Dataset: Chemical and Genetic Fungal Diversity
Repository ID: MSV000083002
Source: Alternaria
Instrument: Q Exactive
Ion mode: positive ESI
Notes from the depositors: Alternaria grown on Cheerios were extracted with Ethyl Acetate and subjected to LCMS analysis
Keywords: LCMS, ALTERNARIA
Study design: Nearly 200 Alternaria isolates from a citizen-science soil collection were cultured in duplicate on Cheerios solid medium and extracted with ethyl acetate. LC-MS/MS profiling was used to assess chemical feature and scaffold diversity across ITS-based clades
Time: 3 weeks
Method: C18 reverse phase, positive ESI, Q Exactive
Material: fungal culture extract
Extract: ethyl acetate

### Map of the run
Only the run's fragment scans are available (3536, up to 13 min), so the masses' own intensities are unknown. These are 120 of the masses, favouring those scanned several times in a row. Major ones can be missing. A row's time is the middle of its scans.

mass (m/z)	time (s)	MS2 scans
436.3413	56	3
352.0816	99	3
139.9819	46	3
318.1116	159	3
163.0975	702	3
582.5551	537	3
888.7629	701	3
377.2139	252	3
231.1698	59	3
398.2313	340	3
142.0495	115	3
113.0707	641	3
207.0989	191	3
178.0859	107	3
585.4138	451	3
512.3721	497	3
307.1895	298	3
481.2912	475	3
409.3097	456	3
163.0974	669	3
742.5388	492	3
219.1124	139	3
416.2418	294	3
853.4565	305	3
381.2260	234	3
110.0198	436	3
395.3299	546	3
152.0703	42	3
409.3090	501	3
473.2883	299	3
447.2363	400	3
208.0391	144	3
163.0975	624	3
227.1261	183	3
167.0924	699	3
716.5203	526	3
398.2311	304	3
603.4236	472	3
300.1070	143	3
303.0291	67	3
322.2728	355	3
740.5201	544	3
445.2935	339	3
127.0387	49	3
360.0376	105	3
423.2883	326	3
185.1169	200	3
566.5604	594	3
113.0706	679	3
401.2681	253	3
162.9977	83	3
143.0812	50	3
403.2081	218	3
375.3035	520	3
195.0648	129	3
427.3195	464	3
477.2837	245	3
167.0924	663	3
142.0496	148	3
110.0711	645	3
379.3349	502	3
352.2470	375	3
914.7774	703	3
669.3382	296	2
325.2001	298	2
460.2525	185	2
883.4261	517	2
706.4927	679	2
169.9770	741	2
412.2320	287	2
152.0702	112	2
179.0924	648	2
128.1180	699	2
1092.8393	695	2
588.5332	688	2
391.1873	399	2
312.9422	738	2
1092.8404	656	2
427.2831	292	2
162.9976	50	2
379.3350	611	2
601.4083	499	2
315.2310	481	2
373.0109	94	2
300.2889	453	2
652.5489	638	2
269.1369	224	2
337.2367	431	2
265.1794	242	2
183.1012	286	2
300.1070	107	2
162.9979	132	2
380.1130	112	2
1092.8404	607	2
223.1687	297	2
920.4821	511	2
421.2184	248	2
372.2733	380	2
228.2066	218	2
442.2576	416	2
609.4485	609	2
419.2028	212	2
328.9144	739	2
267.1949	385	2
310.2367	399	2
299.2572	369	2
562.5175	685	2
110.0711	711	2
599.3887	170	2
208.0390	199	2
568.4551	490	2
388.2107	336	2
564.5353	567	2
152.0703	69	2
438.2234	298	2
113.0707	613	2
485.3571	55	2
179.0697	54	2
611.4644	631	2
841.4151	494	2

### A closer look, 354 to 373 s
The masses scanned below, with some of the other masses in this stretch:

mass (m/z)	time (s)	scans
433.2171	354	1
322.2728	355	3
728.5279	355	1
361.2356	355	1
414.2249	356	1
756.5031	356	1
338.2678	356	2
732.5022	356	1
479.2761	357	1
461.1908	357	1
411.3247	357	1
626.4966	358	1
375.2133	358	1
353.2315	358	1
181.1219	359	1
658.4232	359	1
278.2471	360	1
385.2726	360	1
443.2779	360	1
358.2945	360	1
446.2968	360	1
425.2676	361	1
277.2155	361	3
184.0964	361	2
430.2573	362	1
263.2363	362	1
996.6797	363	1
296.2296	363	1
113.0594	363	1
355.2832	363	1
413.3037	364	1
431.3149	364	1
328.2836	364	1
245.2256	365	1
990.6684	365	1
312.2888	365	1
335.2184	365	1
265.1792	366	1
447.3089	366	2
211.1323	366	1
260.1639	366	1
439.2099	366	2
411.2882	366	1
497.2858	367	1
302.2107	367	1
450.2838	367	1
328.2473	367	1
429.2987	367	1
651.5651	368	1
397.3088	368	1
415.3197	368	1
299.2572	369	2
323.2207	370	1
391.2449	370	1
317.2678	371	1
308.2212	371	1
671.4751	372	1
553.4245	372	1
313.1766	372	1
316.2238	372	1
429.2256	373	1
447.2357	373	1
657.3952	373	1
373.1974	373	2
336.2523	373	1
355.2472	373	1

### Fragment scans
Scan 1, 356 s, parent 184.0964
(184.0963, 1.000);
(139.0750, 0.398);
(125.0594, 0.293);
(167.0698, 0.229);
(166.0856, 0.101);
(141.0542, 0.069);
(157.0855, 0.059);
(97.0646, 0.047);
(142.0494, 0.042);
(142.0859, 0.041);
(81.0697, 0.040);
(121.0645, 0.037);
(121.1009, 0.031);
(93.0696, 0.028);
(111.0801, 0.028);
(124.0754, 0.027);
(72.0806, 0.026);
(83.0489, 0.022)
C9H14NO3+; most likely C9H13NO3 as [M+H]+. No structure assigned. Confidence 0.91.
Possible structures for C9H13NO3 [M+H]+ (probability):
15% 3-Aipta, CC(=O)C1=C(O)C(C(C)C)NC1=O
85% other

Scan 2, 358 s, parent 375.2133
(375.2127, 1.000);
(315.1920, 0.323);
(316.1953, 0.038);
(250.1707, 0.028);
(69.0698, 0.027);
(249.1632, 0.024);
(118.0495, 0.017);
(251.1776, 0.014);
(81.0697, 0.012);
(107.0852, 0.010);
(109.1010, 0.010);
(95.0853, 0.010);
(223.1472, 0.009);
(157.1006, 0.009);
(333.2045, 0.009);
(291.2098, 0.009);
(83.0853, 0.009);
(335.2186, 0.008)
C20H32NaO5+; most likely C20H32O5 as [M+Na]+. No structure assigned. Confidence 0.97.
Possible structures for C20H32O5 [M+Na]+ (probability):
16% CC(=O)OC1CCC2C3C(O)CC4CC(O)OCC4(C)C3CCC12C
7% CC(=O)OC1C(O)C2C(C)(C)CCCC2(C)C2C(=O)CC(C)OC12C
77% other

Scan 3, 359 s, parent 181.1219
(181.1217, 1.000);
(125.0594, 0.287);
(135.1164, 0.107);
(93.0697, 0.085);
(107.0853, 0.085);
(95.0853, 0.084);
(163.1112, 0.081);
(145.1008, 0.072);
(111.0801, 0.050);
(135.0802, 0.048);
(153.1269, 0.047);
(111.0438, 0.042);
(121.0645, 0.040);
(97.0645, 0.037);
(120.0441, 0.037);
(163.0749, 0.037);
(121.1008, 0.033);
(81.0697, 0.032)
C11H17O2+; most likely C11H16O2 as [M+H]+. No structure assigned. Confidence 0.92.

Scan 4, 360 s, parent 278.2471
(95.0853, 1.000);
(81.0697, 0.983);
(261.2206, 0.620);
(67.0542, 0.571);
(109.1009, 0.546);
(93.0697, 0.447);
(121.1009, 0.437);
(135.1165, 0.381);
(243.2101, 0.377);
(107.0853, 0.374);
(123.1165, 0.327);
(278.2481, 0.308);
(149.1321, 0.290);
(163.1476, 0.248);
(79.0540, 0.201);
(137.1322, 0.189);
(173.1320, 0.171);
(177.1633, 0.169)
Ion formula C18H32NO+; adduct and structure open. Confidence 0.98. Likely class: Fatty Acyls.

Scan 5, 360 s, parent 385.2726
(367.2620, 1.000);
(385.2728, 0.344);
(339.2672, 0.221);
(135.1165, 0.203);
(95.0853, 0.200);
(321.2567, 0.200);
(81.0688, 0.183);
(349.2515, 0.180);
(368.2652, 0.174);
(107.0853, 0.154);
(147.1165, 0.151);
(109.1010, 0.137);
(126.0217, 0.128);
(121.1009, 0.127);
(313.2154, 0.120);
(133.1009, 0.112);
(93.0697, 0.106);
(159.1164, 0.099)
Ion formula C25H37O3+; adduct and structure open. Confidence 1.00.

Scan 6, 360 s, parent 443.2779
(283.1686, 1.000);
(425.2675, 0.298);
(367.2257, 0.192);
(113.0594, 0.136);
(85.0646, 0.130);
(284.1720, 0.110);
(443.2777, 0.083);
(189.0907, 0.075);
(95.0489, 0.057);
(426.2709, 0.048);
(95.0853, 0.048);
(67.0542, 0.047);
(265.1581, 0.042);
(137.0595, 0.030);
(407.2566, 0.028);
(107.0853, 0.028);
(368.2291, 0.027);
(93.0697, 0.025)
Ion formula C27H39O5+; adduct and structure open. Confidence 1.00.

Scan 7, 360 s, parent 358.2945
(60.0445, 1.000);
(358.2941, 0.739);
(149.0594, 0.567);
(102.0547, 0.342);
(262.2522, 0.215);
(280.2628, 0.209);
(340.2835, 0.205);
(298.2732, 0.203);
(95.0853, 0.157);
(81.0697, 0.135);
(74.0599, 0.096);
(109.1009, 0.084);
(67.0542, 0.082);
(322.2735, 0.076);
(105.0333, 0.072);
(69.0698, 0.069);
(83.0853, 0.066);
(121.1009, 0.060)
Ion formula C20H40NO4+; adduct and structure open. Confidence 1.00.

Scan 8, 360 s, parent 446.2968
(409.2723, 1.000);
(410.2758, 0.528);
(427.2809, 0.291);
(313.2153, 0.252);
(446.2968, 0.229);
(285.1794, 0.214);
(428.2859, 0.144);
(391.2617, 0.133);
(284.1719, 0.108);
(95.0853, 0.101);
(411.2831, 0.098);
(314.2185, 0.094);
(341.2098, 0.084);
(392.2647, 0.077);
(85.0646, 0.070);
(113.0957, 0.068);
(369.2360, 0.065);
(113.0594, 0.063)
Mass differences fit 2 H2O to 410.2758. Ion formula C27H41O5+; adduct and structure open. What was isolated is the M+1 isotope of that ion. Confidence 0.94.

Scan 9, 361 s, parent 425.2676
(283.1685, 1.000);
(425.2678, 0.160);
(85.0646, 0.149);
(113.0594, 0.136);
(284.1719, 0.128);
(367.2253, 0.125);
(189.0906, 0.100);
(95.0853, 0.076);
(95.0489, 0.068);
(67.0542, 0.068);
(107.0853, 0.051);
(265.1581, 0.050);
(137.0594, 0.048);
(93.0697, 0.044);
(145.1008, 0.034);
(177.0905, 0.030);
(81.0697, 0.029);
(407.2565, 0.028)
Ion formula C27H37O4+; adduct and structure open. Another ion of the same compound would help confirm this. Confidence 0.95.

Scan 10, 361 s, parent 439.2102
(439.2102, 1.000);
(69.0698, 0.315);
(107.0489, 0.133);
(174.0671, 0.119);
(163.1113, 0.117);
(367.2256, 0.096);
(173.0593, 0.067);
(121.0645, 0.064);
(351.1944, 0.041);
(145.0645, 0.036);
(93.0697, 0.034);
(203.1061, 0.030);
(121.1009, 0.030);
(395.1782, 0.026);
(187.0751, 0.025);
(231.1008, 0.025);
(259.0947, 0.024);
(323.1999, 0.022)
C26H31O6+; most likely C26H30O6 as [M+H]+. No structure assigned. Confidence 0.92.
Possible structures for C26H30O6 [M+H]+ (probability):
10% CCC(C)C=CC=CC=CC(=O)C=C(O)C1=C2CC3=C(COC(C)C3)C(=O)C2(C)OC1=O (in silico)
90% other

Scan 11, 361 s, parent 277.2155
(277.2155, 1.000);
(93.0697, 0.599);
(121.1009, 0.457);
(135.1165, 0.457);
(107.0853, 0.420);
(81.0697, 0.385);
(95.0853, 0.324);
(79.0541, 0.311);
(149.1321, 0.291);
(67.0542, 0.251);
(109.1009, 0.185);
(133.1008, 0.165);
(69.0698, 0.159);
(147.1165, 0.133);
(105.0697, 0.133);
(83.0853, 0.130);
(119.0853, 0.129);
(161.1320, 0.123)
Ion formula C18H29O2+; adduct and structure open. Confidence 1.00.

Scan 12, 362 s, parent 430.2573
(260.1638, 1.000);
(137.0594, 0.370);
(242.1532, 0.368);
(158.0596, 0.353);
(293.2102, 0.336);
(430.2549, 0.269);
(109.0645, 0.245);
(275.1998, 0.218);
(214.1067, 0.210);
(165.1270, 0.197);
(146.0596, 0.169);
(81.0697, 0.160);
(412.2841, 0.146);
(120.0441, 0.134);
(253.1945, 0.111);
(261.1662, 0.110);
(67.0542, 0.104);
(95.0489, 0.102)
Ion formula C25H36NO5+; adduct and structure open. Confidence 0.90.

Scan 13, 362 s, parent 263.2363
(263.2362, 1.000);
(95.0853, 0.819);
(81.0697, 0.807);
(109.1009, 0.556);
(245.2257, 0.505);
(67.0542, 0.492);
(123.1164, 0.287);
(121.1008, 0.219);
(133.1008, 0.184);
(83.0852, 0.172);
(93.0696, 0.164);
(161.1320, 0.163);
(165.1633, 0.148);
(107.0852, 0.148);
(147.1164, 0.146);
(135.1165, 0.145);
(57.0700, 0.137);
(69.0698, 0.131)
Ion formula C18H31O+; adduct and structure open. Confidence 1.00. Likely class: Fatty Acyls.

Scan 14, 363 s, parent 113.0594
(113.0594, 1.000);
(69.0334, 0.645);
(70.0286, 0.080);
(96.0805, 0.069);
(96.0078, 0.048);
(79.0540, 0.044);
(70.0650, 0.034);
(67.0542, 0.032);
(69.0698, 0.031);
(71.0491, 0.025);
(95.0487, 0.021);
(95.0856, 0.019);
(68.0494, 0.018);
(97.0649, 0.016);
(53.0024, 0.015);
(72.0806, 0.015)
Ion formula C6H9O2+; adduct and structure open. Confidence 1.00.
Possible structures for C6H10O3 [M+H-H2O]+ (probability):
39% (Hydroxyethyl)methacrylate, C=C(C)C(=O)OCCO
61% other

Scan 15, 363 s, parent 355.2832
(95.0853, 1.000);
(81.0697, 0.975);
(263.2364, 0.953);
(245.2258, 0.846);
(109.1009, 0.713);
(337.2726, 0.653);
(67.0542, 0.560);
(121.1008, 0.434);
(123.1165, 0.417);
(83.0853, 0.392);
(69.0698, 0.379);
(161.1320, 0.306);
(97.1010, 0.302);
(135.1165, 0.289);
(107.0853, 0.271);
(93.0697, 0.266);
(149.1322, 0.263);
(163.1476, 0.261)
Ion formula C21H39O4+; adduct and structure open. Confidence 1.00.

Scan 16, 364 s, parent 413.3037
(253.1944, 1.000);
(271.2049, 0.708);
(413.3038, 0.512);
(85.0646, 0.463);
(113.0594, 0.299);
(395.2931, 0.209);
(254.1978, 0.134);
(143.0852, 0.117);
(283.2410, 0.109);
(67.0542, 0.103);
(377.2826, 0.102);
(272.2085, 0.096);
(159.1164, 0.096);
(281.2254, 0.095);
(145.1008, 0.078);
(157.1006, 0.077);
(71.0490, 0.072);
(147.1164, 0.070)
Ion formula C27H41O3+; adduct and structure open. Confidence 0.99. Likely class: Steroids and steroid derivatives.

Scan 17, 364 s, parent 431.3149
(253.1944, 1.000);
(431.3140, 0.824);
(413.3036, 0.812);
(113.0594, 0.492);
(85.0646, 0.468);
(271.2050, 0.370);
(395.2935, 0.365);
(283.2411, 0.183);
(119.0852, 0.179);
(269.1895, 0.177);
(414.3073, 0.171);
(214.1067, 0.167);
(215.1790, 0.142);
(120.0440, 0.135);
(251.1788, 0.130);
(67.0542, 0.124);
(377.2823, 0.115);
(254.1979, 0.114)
Best ion formula, uncertain: C27H43O4+. Confidence 0.81. Likely class: Steroids and steroid derivatives.

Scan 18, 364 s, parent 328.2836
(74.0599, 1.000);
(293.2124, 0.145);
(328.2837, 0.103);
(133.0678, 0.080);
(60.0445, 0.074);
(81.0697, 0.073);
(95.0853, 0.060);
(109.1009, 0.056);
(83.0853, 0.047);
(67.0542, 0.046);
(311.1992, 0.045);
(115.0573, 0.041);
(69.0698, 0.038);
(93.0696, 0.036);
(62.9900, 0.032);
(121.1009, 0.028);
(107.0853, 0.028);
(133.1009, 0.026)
Ion formula C19H38NO3+; adduct and structure open. Confidence 0.99.

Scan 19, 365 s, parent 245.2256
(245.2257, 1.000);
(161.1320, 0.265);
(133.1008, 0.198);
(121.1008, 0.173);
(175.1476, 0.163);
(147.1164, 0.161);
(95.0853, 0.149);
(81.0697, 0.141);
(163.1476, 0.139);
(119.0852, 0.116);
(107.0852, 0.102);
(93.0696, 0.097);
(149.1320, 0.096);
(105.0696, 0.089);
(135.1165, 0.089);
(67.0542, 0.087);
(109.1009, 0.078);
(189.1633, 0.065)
Ion formula C18H29+; adduct and structure open. Confidence 1.00.

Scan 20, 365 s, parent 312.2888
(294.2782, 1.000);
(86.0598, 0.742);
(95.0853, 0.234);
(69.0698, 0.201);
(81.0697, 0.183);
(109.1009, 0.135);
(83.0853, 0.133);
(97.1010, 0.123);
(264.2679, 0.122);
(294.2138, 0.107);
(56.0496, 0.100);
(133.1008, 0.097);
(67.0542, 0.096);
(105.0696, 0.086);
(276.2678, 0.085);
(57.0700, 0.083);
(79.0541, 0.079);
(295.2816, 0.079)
Ion formula C19H38NO2+; adduct and structure open. Confidence 1.00.

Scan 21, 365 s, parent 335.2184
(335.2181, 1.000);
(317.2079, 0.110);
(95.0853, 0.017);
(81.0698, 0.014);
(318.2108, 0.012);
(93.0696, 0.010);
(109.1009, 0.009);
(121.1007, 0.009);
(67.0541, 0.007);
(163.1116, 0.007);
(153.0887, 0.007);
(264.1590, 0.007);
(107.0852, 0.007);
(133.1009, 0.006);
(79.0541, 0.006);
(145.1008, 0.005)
C18H32NaO4+; most likely C18H32O4 as [M+Na]+. No structure assigned. Confidence 0.96.

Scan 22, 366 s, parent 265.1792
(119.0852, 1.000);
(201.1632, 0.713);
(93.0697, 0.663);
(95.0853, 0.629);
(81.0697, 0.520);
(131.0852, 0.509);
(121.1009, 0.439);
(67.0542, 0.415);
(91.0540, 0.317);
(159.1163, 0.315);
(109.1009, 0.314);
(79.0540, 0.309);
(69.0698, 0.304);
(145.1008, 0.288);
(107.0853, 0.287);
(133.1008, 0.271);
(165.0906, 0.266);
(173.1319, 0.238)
Ion formula C16H25O3+; adduct and structure open. Confidence 1.00.

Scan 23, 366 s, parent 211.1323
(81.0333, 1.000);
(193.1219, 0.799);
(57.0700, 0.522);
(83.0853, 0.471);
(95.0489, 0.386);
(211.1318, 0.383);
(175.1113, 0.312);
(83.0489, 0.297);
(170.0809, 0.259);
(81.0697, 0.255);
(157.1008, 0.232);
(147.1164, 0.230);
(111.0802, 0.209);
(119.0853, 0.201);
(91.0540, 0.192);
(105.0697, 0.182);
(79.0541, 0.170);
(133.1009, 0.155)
Ion formula C12H19O3+; adduct and structure open. Confidence 1.00.
Possible structures for C12H18O3 [M+H]+ (probability):
13% 2-furan-octanoic acid, O=C(O)CCCCCCCc1ccco1
87% other

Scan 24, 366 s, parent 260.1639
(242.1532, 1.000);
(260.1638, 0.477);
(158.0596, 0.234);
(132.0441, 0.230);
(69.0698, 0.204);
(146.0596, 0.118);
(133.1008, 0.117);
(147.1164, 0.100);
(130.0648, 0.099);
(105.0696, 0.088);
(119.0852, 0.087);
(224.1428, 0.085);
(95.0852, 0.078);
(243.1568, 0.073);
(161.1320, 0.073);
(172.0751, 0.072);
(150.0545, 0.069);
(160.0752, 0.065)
Ion formula C16H22NO2+; adduct and structure open. Confidence 1.00.

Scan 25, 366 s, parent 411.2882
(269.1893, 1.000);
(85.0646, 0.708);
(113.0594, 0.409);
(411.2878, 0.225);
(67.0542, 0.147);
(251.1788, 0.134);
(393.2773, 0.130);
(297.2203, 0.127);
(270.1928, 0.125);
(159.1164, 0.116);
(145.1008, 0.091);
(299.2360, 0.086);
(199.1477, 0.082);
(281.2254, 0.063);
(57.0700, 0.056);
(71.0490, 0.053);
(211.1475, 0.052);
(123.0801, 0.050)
Ion formula C27H39O3+; adduct and structure open. Confidence 1.00. Likely class: Steroids and steroid derivatives.

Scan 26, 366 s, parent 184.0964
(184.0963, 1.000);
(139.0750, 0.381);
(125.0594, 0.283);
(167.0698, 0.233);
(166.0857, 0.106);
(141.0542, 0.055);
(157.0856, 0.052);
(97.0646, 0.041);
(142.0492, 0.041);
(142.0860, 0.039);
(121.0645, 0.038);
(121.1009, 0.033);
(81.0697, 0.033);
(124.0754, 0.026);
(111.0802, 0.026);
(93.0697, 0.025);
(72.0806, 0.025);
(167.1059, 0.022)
C9H14NO3+; most likely C9H13NO3 as [M+H]+. No structure assigned. Confidence 0.92.
Possible structures for C9H13NO3 [M+H]+ (probability):
15% 3-Aipta, CC(=O)C1=C(O)C(C(C)C)NC1=O
85% other

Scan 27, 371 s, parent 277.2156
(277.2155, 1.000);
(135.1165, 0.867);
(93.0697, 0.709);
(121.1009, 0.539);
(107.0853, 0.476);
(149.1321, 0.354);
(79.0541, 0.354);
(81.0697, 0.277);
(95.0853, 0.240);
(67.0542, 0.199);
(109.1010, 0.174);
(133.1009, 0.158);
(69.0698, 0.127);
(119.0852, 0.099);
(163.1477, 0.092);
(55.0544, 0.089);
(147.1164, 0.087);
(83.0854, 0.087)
Ion formula C18H29O2+; adduct and structure open. May be an in-source fragment. Confidence 1.00.

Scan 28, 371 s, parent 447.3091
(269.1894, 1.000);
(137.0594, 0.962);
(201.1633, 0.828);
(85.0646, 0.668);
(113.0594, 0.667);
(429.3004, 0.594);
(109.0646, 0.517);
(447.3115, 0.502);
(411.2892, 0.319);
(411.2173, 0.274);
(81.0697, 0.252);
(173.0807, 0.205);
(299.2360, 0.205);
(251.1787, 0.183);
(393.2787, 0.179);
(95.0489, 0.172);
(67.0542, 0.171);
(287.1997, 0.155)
Ion formula C27H43O5+; adduct and structure open. Confidence 0.98.

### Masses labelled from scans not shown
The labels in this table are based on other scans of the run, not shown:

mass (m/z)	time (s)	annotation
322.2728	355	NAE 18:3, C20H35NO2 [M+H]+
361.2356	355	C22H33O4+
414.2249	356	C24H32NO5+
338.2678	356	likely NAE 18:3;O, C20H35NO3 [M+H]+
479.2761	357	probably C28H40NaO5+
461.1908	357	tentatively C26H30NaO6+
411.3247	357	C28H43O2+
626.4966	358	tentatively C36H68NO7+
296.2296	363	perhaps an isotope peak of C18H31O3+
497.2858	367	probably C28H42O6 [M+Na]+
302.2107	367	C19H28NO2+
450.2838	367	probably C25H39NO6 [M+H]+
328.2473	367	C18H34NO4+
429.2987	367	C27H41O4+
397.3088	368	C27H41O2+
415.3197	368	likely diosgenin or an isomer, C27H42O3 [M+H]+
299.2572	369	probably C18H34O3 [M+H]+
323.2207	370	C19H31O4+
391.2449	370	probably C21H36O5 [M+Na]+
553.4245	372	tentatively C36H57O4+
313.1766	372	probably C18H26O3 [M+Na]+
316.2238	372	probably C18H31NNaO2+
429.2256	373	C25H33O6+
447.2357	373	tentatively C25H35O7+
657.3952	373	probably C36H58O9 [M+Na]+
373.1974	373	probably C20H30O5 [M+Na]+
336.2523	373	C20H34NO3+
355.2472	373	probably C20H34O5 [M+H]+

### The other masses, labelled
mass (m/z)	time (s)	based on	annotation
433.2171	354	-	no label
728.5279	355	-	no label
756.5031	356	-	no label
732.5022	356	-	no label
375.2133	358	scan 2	probably C20H32O5 [M+Na]+
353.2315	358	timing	probably [M+H]+ of the molecule that gives 375.2133 (C20H32O5)
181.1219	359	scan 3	probably C11H16O2 [M+H]+
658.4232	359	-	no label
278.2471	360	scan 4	C18H32NO+
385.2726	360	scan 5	C25H37O3+
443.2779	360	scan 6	C27H39O5+
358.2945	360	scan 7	C20H40NO4+
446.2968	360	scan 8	perhaps an isotope peak of C27H41O5+
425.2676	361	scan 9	probably C27H37O4+
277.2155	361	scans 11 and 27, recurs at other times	C18H29O2+ (perhaps background, or a peak's tail)
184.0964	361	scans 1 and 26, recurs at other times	probably C9H13NO3 [M+H]+ (perhaps background, or a peak's tail)
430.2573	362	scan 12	C25H36NO5+
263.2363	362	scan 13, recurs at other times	C18H31O+ (perhaps background, or a peak's tail)
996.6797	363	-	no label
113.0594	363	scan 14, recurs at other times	C6H9O2+ (perhaps background, or a peak's tail)
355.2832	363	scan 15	C21H39O4+
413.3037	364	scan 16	C27H41O3+
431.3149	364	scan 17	tentatively C27H43O4+
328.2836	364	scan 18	C19H38NO3+
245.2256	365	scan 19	C18H29+
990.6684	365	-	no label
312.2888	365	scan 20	C19H38NO2+
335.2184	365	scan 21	probably C18H32O4 [M+Na]+
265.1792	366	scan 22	C16H25O3+
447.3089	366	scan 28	C27H43O5+
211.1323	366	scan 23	C12H19O3+
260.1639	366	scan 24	C16H22NO2+
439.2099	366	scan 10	probably C26H30O6 [M+H]+
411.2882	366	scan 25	C27H39O3+
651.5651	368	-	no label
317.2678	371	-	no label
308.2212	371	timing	probably [M+NH4]+ of the molecule that gives 313.1766 (C18H26O3)
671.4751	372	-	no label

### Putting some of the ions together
- At 358 s, 2 masses probably come from one molecule, C20H32O5: 375.2133 [M+Na]+ and 353.2315 [M+H]+.
- At 372 s, 2 masses probably come from one molecule, C18H26O3: 313.1766 [M+Na]+ and 308.2212 [M+NH4]+.